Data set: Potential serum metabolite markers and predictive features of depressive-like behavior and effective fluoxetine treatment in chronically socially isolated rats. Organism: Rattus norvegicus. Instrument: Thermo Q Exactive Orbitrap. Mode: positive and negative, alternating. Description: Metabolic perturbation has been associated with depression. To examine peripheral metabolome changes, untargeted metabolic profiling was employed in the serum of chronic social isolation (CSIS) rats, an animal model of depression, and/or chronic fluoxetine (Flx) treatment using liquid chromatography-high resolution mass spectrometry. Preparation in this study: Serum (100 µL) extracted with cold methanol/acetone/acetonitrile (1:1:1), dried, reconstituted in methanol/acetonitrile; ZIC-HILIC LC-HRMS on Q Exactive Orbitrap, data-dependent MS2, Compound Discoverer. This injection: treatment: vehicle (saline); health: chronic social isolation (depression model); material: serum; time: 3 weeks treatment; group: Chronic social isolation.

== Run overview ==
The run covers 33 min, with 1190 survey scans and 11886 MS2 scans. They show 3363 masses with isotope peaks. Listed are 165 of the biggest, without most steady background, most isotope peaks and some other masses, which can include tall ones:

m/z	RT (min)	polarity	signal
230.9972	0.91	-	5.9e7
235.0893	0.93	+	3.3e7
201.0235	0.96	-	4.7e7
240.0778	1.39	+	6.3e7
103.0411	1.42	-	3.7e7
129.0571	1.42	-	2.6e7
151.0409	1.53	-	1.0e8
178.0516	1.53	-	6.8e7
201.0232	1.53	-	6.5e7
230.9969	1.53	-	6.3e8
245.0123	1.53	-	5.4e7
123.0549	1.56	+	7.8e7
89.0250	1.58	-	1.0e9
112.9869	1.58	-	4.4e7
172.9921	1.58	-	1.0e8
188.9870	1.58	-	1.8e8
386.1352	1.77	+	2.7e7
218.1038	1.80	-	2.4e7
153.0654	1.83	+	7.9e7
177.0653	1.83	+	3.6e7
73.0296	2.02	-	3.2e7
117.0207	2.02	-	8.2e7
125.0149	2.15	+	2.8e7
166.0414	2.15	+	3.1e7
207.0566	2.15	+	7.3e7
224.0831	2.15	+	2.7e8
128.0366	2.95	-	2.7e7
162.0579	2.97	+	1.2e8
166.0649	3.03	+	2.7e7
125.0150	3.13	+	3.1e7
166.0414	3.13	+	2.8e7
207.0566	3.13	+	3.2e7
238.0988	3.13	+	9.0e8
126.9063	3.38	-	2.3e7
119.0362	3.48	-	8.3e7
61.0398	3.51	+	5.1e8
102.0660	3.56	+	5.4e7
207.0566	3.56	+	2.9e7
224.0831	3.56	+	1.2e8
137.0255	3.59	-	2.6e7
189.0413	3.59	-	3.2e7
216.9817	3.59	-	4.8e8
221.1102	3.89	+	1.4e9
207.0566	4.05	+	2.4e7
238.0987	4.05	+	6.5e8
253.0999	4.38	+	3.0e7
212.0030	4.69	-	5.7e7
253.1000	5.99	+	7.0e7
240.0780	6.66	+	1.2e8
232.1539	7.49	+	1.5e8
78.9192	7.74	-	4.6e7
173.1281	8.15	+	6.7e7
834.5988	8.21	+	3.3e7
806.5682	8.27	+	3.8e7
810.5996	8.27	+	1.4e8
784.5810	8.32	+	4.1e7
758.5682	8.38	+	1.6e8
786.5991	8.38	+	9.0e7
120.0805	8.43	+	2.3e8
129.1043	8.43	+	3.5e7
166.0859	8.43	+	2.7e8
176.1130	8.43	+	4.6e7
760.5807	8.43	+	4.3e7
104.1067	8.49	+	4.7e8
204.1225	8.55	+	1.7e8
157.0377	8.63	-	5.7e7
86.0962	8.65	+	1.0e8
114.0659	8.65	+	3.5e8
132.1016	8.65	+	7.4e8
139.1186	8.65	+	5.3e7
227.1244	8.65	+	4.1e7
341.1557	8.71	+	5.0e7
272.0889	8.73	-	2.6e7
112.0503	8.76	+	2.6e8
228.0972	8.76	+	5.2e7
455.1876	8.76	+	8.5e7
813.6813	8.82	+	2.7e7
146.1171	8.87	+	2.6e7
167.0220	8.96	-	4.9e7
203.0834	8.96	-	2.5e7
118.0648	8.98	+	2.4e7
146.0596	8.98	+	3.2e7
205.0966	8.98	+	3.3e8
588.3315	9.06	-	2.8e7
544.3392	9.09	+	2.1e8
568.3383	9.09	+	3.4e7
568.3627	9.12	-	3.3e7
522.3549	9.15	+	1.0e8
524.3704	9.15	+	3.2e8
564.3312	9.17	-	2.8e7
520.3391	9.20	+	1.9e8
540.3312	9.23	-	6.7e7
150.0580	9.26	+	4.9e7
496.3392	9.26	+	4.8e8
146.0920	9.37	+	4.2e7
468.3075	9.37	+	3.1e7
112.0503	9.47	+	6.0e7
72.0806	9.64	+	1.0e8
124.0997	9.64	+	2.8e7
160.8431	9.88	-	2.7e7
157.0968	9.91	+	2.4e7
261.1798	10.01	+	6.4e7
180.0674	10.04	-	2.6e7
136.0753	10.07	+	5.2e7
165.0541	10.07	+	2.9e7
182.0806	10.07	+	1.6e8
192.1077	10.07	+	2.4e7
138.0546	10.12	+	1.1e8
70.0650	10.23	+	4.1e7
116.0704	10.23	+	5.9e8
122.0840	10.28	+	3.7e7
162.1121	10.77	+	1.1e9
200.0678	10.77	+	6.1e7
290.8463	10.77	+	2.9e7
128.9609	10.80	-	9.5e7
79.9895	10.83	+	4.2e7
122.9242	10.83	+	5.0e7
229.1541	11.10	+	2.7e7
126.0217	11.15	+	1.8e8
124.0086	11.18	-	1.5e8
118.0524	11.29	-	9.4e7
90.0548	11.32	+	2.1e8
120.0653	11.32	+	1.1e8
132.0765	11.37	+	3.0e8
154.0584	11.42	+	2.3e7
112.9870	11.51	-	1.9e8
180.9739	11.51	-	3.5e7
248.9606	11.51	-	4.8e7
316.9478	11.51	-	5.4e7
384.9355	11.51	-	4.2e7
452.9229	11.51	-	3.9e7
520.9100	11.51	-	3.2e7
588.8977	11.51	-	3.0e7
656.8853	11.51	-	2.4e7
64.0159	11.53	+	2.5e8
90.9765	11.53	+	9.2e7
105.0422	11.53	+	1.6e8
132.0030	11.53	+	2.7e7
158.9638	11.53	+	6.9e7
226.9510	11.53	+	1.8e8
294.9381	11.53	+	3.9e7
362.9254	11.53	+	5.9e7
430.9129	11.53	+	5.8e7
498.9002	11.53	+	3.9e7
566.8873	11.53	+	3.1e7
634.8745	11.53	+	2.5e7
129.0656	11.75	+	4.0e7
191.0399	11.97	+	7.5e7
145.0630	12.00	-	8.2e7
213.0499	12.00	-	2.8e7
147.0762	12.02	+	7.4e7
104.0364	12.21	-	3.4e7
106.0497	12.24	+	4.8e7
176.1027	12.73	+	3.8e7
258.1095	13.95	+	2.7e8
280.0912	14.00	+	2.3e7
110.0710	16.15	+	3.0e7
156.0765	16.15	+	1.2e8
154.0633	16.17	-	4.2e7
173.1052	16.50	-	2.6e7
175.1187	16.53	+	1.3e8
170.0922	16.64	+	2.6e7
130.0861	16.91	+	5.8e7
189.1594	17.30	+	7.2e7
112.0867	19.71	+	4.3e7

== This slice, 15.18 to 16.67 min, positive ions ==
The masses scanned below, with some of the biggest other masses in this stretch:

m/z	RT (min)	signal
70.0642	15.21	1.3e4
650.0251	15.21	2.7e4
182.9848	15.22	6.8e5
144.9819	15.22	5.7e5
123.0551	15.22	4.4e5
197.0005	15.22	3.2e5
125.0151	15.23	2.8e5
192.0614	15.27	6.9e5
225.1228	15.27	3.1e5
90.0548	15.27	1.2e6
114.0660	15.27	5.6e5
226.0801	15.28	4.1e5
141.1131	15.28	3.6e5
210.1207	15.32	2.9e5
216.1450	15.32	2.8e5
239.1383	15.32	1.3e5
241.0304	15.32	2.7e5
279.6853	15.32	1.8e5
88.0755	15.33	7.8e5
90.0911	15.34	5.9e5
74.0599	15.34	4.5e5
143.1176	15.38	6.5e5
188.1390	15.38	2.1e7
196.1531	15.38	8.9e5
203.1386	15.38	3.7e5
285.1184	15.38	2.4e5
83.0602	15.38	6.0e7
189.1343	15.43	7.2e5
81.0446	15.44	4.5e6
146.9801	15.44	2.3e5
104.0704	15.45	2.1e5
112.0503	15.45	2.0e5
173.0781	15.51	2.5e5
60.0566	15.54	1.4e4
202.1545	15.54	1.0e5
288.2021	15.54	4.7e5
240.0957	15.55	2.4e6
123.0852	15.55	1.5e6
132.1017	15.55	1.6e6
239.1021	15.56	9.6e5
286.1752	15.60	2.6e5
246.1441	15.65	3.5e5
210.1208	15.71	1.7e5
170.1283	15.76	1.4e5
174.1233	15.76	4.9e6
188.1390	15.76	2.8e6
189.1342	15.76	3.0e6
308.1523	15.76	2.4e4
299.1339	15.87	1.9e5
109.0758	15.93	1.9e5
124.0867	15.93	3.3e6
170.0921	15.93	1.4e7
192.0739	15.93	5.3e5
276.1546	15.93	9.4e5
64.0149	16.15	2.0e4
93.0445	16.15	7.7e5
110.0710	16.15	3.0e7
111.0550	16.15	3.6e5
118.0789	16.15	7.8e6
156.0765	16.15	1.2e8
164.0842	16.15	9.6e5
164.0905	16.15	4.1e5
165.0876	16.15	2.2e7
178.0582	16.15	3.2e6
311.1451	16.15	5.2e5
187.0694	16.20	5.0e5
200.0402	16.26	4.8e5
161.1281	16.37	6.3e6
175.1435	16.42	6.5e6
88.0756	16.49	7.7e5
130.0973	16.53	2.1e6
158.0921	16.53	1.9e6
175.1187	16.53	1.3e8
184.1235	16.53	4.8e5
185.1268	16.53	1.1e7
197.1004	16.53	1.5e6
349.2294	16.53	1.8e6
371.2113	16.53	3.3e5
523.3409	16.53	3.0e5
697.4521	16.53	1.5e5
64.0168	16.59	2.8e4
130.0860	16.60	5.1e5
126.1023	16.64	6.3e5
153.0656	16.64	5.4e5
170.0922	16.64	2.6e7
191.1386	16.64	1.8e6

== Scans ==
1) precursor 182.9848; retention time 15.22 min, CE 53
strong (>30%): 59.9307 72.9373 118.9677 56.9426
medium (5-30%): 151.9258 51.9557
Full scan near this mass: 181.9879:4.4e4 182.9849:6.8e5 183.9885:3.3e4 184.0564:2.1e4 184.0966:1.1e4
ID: Reads as inorganic or metal-containing ion. Confidence 0.80.

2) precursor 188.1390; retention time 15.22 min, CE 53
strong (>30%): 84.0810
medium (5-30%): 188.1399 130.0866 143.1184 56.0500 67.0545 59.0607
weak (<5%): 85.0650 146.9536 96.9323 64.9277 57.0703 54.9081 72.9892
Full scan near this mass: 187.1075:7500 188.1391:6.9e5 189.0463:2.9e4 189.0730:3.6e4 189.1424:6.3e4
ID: Fragment formulas: 143.1184 C7H15N2O+, 130.0866 C6H12NO2+, 84.0810 C5H10N+, 67.0545 C5H7+, 59.0607 C2H7N2+, 56.0500 C3H6N+. [M+H]+, C8H17N3O2, CC(N)=NCCCCC(N)C(=O)O, NIL [level 2]

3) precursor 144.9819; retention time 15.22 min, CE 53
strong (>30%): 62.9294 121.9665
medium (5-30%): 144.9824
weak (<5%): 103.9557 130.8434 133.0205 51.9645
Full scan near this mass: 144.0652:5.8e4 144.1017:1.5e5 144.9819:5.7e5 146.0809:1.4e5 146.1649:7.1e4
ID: Reads as inorganic or metal-containing ion. Confidence 0.80.

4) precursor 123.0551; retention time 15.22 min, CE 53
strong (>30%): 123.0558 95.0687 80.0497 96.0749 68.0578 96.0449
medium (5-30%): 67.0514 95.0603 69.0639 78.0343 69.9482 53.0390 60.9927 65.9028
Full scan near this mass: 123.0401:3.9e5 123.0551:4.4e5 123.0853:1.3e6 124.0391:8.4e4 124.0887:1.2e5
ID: Fragment formulas: 96.0449 C5H6NO+, 95.0603 C5H7N2+, 80.0497 C5H6N+, 78.0343 C5H4N+, 53.0390 C4H5+. Composition C6H7N2O+; not identified further. The spectrum may be mixed.

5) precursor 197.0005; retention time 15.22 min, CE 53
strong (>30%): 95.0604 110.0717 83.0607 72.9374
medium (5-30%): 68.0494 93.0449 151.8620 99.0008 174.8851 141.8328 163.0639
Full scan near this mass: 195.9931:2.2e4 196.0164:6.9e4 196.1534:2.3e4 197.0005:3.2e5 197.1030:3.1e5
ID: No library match. Formula: undetermined. The spectrum may be mixed.

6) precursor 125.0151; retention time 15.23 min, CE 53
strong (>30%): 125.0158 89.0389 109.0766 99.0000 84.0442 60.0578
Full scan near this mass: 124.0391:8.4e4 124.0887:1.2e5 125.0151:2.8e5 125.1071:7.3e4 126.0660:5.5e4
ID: Fragment formulas: 99.0000 C5H4Cl+, 89.0389 C7H5+. Tentative composition C7H6Cl+. May be an in-source fragment.

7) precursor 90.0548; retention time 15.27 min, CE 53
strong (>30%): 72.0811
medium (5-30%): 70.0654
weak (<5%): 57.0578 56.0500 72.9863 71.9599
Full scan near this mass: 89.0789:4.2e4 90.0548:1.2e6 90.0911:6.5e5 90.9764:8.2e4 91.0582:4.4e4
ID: Composition C3H8NO2+; not identified further. Much of the strong signal is not assigned to this ion.

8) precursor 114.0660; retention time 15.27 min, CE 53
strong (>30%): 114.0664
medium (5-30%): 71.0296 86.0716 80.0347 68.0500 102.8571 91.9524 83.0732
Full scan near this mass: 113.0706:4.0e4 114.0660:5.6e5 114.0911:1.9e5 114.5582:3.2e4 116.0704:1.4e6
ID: Ion C4H8N3O+, likely [M+H]+ of C4H7N3O; structure open.

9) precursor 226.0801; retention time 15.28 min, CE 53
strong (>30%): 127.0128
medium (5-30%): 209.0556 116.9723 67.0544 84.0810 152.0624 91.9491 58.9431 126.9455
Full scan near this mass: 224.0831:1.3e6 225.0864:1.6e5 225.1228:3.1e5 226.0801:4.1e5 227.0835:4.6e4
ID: Composition C12H15ClNO+; not identified further. The selected precursor is its M+2 isotope peak.

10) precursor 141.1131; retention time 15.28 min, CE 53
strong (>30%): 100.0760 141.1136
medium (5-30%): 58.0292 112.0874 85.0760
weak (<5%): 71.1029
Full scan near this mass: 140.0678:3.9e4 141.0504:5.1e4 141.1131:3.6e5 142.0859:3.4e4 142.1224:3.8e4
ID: Assigned product ions: 112.0874 C5H10N3+, 85.0760 C4H9N2+. Tentative composition C6H13N4+. Much of the strong signal is not assigned to this ion.

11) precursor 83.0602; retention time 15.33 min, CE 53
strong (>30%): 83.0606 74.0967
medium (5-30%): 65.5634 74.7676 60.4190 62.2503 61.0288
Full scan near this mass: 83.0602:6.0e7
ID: Ion C4H7N2+, likely [M+H]+ of C4H6N2; structure open. Much of the strong signal is not assigned to this ion.

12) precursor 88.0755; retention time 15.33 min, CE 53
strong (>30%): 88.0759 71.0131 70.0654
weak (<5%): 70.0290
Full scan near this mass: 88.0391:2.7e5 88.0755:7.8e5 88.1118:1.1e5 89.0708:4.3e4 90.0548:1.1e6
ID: Ion C4H10NO+, likely [M+H]+ of C4H9NO; structure open.

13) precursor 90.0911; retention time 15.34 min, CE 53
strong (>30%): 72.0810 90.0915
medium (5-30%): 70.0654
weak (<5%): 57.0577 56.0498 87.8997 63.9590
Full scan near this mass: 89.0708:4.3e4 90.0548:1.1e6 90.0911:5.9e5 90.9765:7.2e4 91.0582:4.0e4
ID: Tentatively Dimethylethanolamine, CN(C)CCO (C4H11NO, [M+H]+). Confidence 0.58. The spectrum may be mixed.
Possible structures for C4H11NO [M+H]+ (probability):
Dimethylethanolamine, CN(C)CCO (0.58)
something else (0.42)

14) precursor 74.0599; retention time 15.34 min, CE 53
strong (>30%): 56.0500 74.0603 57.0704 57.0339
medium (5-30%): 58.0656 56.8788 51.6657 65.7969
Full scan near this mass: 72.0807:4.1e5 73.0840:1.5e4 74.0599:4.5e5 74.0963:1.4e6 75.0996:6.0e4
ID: Tentatively Aminoacetone, CC(=O)CN (C3H7NO, [M+H]+). Confidence 0.50. The spectrum may be mixed.
Possible structures for C3H7NO [M+H]+ (probability):
Aminoacetone, CC(=O)CN (0.50)
something else (0.50)

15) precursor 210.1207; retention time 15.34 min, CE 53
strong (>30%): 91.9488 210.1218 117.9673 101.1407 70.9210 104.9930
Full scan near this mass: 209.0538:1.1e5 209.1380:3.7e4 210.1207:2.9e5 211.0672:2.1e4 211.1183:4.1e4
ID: Appears at about the same time as scan 2, and together they fit one molecule, C8H17N3O2, as [M+H]+ there and [M+Na]+ here. So this ion is probably C8H17N3NaO2+.

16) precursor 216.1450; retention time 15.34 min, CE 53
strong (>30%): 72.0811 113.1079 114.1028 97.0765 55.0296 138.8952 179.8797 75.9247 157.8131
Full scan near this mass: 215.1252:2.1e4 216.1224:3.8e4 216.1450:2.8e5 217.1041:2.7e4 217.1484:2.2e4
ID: Assigned ions: 113.1079 C6H13N2+, 72.0811 C4H10N+. Ion C8H18N5O2+, likely [M+H]+ of C8H17N5O2; structure open. Confidence 0.84.

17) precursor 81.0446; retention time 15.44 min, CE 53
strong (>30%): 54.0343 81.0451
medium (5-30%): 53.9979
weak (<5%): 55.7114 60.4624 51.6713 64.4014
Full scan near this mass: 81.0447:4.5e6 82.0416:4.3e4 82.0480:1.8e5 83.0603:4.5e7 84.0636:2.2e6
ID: Ion C4H5N2+, likely [M+H]+ of C4H4N2; structure open. Confidence 0.88.
Possible structures for C4H4N2 [M+H]+ (probability):
Pyrimidine, c1cncnc1 (0.29)
Pyridazine, c1ccnnc1 (0.07)
Pyrazine, c1cnccn1 (0.07)
something else (0.57)

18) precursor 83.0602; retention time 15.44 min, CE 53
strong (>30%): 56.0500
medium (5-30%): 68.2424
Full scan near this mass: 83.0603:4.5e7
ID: Ion C4H7N2+, likely [M+H]+ of C4H6N2; structure open. A better scan would help confirm this. Confidence 0.72.
Possible structures for C4H6N2 [M+H]+ (probability):
Fomepizole, Cc1cn[nH]c1 (0.37)
1-Methylimidazole, Cn1ccnc1 (0.12)
4-methylimidazole, Cc1cnc[nH]1 (0.05)
something else (0.46)

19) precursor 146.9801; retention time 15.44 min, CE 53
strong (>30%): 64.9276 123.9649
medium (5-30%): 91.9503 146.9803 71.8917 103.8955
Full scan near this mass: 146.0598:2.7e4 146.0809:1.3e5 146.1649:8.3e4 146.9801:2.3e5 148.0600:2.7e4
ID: Reads as inorganic or metal-containing ion. Confidence 0.65.

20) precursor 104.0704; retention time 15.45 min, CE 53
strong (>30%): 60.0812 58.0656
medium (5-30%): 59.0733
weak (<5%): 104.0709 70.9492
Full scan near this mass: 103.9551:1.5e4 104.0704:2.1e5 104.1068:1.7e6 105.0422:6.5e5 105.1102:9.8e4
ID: Fragment formulas: 60.0812 C3H10N+, 58.0656 C3H8N+. Ion C4H10NO2+, likely [M+H]+ of C4H9NO2; structure open. Confidence 0.74. The spectrum may be mixed.

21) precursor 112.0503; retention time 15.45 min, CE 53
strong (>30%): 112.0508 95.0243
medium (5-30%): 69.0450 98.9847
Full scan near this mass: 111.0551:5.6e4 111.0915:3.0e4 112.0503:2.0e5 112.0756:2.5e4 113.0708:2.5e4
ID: Assigned product ions: 95.0243 C4H3N2O+, 69.0450 C3H5N2+. Ion C4H6N3O+, likely [M+H]+ of C4H5N3O; structure open. Confidence 0.90.
Possible structures for C4H5N3O [M+H]+ (probability):
Cytosine, N=c1ccnc(O)[nH]1 (0.41)
Imexon, NC1=NC(=O)N2CC12 (0.08)
something else (0.51)

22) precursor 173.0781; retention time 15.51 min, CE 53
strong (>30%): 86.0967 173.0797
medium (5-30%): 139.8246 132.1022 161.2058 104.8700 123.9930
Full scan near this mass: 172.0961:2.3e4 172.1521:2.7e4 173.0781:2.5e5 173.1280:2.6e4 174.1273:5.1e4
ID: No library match. Formula: undetermined.

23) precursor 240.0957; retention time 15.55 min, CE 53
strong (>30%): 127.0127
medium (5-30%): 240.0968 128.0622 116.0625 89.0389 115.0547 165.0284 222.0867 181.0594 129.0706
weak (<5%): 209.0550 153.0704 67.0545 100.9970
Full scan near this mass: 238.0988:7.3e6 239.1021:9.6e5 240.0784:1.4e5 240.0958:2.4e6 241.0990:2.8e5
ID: Composition C13H17ClNO+; not identified further. The selected precursor is its M+2 isotope peak.

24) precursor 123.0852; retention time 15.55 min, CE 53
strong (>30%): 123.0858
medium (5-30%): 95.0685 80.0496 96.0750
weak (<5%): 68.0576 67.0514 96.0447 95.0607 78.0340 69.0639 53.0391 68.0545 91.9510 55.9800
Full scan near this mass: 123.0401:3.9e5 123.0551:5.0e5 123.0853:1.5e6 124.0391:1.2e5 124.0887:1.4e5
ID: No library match. Formula: undetermined. Mass differences fit HCN to 96.0750.

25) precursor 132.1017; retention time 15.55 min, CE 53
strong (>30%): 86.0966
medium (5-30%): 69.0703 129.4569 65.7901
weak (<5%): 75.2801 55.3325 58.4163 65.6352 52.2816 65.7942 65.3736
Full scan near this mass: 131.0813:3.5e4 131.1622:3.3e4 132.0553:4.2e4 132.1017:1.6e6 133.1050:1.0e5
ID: Fragment formulas: 86.0966 C5H12N+, 69.0703 C5H9+. [M+H]+ of C6H13NO2; a weak lead is Isoleucine, CCC(C)C(N)C(=O)O or something close to it. Confidence 0.53. Likely class: Carboxylic acids and derivatives.
Possible structures for C6H13NO2 [M+H]+ (probability):
Isoleucine, CCC(C)C(N)C(=O)O (0.26)
Leucine, CC(C)CC(N)C(=O)O (0.09)
Norleucine, CCCCC(N)C(=O)O (0.03)
something else (0.62)

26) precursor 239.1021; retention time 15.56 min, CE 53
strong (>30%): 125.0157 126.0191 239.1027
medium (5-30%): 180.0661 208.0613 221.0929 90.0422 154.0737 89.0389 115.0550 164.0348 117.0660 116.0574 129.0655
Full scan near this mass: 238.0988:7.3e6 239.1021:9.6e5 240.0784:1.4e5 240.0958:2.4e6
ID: Composition C13H17ClNO+; not identified further. The selected precursor is its M+1 isotope peak.

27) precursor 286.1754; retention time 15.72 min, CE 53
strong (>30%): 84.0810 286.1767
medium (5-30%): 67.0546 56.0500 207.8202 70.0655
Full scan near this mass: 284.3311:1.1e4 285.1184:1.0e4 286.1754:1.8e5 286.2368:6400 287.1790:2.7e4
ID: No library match. Candidate ion formulas, none certain: C13H24N3O4+ 0.86. If right, neutral C13H23N3O4, [M+H]+. Under C13H24N3O4+: peaks explained: 84.0810 C5H10N+, 67.0546 C5H7+.

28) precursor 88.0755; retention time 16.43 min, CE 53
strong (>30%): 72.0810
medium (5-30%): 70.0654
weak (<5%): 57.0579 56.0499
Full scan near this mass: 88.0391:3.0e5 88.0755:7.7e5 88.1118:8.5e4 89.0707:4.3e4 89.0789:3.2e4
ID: Ion C4H10NO+, likely [M+H]+ of C4H9NO; structure open.

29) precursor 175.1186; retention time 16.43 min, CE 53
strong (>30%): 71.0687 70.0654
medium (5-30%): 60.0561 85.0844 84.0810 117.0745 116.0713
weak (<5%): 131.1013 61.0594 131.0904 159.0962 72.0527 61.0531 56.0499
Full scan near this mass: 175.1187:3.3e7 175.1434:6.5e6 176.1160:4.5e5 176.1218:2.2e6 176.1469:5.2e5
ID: Peaks explained: 116.0713 C5H10NO2+, 84.0810 C5H10N+, 70.0654 C4H8N+. Composition C6H15N4O2+; not identified further. Much of the strong signal is not assigned to this ion.

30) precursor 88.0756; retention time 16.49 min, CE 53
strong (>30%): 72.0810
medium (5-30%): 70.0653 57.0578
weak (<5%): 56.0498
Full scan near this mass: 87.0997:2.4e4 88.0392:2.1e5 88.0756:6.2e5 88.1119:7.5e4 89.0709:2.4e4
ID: Ion C4H10NO+, likely [M+H]+ of C4H9NO; structure open.

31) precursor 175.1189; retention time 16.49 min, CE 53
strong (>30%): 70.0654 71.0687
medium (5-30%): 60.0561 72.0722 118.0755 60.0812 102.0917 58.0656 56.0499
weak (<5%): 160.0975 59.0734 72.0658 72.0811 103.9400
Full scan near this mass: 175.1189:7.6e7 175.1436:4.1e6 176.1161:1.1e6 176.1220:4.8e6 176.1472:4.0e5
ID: Assigned product ions: 70.0654 C4H8N+, 60.0812 C3H10N+. Tentatively Arginine, NC(N)=NCCCC(N)C(=O)O (C6H14N4O2, [M+H]+). Confidence 0.54.
Possible structures for C6H14N4O2 [M+H]+ (probability):
Arginine, NC(N)=NCCCC(N)C(=O)O (0.54)
something else (0.46)

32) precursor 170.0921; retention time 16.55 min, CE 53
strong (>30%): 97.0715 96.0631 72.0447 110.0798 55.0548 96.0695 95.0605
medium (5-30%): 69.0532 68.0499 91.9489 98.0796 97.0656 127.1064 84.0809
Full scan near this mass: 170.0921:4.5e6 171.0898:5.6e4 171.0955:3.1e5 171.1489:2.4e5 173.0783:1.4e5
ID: Fragment formulas: 95.0605 C5H7N2+, 84.0809 C5H10N+, 72.0447 C3H6NO+, 68.0499 C4H6N+, 55.0548 C4H7+. Ion C7H12N3O2+, likely [M+H]+ of C7H11N3O2; structure open. Much of the strong signal is not assigned to this ion.

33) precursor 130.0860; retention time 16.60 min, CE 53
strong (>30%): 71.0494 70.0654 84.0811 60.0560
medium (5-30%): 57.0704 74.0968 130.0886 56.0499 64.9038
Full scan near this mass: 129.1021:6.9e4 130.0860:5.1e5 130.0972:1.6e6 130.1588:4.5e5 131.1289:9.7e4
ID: Fragments: 84.0811 C5H10N+, 71.0494 C4H7O+, 70.0654 C4H8N+, 57.0704 C4H9+. Ion C6H12NO2+, likely [M+H]+ of C6H11NO2; structure open. Confidence 0.83. The spectrum may be mixed.
Possible structures for C6H11NO2 [M+H]+ (probability):
4-Acetamidobutanal, CC(=O)NCCCC=O (0.13)
Pipecolic acid, O=C(O)C1CCCCN1 (0.04)
something else (0.83)

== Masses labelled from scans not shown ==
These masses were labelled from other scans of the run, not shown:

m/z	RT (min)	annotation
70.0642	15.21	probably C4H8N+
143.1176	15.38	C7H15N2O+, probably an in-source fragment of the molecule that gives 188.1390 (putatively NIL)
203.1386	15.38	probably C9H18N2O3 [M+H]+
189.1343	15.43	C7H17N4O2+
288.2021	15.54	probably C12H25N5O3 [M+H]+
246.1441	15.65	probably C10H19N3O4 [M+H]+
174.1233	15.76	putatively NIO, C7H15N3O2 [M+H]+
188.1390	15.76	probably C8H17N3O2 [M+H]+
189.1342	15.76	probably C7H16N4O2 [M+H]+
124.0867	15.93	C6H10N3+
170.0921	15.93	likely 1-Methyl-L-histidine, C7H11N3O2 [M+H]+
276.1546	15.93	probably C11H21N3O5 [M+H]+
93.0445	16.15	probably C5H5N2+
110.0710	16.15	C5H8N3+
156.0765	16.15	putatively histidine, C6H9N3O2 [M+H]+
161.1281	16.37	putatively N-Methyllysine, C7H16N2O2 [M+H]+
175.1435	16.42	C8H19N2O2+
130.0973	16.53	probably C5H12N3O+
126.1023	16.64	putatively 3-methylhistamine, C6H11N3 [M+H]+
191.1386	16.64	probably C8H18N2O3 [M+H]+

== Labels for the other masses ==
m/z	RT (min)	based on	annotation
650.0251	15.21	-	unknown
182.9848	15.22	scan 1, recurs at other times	probably an inorganic or metal-containing ion (perhaps background, or a peak's tail)
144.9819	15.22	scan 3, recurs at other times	probably an inorganic or metal-containing ion (perhaps background, or a peak's tail)
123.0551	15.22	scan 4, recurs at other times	probably C6H7N2O+ (the spectrum may be mixed) (perhaps background, or a peak's tail)
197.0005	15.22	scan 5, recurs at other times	unknown (perhaps background, or a peak's tail)
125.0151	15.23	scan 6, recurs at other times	tentatively C7H6Cl+ (perhaps background, or a peak's tail)
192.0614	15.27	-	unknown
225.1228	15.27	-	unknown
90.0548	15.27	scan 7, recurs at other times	probably C3H8NO2+ (the spectrum may be mixed) (perhaps background, or a peak's tail)
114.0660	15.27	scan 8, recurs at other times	probably C4H7N3O [M+H]+ (perhaps background, or a peak's tail)
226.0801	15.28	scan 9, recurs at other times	perhaps an isotope peak of C12H15ClNO+ (perhaps background, or a peak's tail)
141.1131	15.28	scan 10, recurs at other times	tentatively C6H13N4+ (the spectrum may be mixed) (perhaps background, or a peak's tail)
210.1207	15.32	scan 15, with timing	probably [M+Na]+ of the molecule that gives 188.1390 (putatively NIL)
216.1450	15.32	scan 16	probably C8H17N5O2 [M+H]+
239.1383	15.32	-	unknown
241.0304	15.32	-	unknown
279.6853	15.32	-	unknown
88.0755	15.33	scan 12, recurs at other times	probably C4H9NO [M+H]+ (perhaps background, or a peak's tail)
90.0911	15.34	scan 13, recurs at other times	tentatively Dimethylethanolamine, C4H11NO [M+H]+ (the spectrum may be mixed) (perhaps background, or a peak's tail)
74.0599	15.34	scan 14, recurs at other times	tentatively Aminoacetone, C3H7NO [M+H]+ (the spectrum may be mixed) (perhaps background, or a peak's tail)
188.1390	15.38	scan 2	putatively NIL, C8H17N3O2 [M+H]+
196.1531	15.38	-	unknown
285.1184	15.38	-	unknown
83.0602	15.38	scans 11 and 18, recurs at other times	probably C4H6N2 [M+H]+ (the spectrum may be mixed) (perhaps background, or a peak's tail)
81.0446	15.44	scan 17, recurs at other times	probably C4H4N2 [M+H]+ (perhaps background, or a peak's tail)
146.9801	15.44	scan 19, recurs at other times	probably an inorganic or metal-containing ion (perhaps background, or a peak's tail)
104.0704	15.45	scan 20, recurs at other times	probably C4H9NO2 [M+H]+ (the spectrum may be mixed) (perhaps background, or a peak's tail)
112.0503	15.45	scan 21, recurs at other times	probably C4H5N3O [M+H]+ (perhaps background, or a peak's tail)
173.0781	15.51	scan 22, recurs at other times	unknown (perhaps background, or a peak's tail)
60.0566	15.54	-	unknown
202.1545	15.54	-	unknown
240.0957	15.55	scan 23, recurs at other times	perhaps an isotope peak of C13H17ClNO+ (perhaps background, or a peak's tail)
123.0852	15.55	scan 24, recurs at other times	unknown (perhaps background, or a peak's tail)
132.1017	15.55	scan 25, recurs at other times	tentatively Isoleucine or an isomer, C6H13NO2 [M+H]+ (perhaps background, or a peak's tail)
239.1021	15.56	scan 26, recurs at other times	perhaps an isotope peak of C13H17ClNO+ (perhaps background, or a peak's tail)
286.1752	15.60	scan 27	unknown
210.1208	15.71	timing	probably [M+Na]+ of the molecule that gives 188.1390 (C8H17N3O2)
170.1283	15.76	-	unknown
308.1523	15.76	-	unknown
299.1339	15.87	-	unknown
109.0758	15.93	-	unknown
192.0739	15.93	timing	probably [M+Na]+ of the molecule that gives 170.0921 (likely 1-Methyl-L-histidine)
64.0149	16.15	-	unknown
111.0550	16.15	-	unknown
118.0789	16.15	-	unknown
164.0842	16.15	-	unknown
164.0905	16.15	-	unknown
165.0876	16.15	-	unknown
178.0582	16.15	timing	probably [M+Na]+ of the molecule that gives 156.0765 (putatively histidine)
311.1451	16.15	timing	probably [2M+H]+ of the molecule that gives 156.0765 (putatively histidine)
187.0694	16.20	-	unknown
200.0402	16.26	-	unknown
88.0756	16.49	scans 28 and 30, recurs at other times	probably C4H9NO [M+H]+ (perhaps background, or a peak's tail)
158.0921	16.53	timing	probably [M+H-NH3]+ of the molecule that gives 175.1187 (tentatively Arginine)
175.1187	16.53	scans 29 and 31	tentatively Arginine, C6H14N4O2 [M+H]+
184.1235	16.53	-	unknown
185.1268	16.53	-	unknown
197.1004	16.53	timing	probably [M+Na]+ of the molecule that gives 175.1187 (tentatively Arginine)
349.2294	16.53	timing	probably [2M+H]+ of the molecule that gives 175.1187 (tentatively Arginine)
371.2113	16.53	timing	probably [2M+Na]+ of the molecule that gives 175.1187 (tentatively Arginine)
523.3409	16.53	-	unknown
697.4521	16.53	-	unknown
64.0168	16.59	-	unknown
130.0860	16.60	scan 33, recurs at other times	probably C6H11NO2 [M+H]+ (the spectrum may be mixed) (perhaps background, or a peak's tail)
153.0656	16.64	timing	probably [M+H-NH3]+ of the molecule that gives 170.0922 (C7H11N3O2)
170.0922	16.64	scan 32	probably C7H11N3O2 [M+H]+ (the spectrum may be mixed)

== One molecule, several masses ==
- At 15.38 min, 3 masses probably come from one molecule, putatively NIL (C8H17N3O2): 188.1390 [M+H]+, 210.1207 [M+Na]+ and 143.1176 fragment.
- At 15.76 min, 2 masses probably come from one molecule, C8H17N3O2: 188.1390 [M+H]+ and 210.1208 [M+Na]+.
- At 15.93 min, 2 masses probably come from one molecule, likely 1-Methyl-L-histidine (C7H11N3O2): 170.0921 [M+H]+ and 192.0739 [M+Na]+.
- At 16.15 min, 3 masses probably come from one molecule, putatively histidine (C6H9N3O2): 156.0765 [M+H]+, 178.0582 [M+Na]+ and 311.1451 [2M+H]+.
- At 16.53 min, 5 masses probably come from one molecule, tentatively Arginine (C6H14N4O2): 175.1187 [M+H]+, 197.1004 [M+Na]+, 349.2294 [2M+H]+, 371.2113 [2M+Na]+ and 158.0921 [M+H-NH3]+.
- At 16.64 min, 2 masses probably come from one molecule, C7H11N3O2: 170.0922 [M+H]+ and 153.0656 [M+H-NH3]+.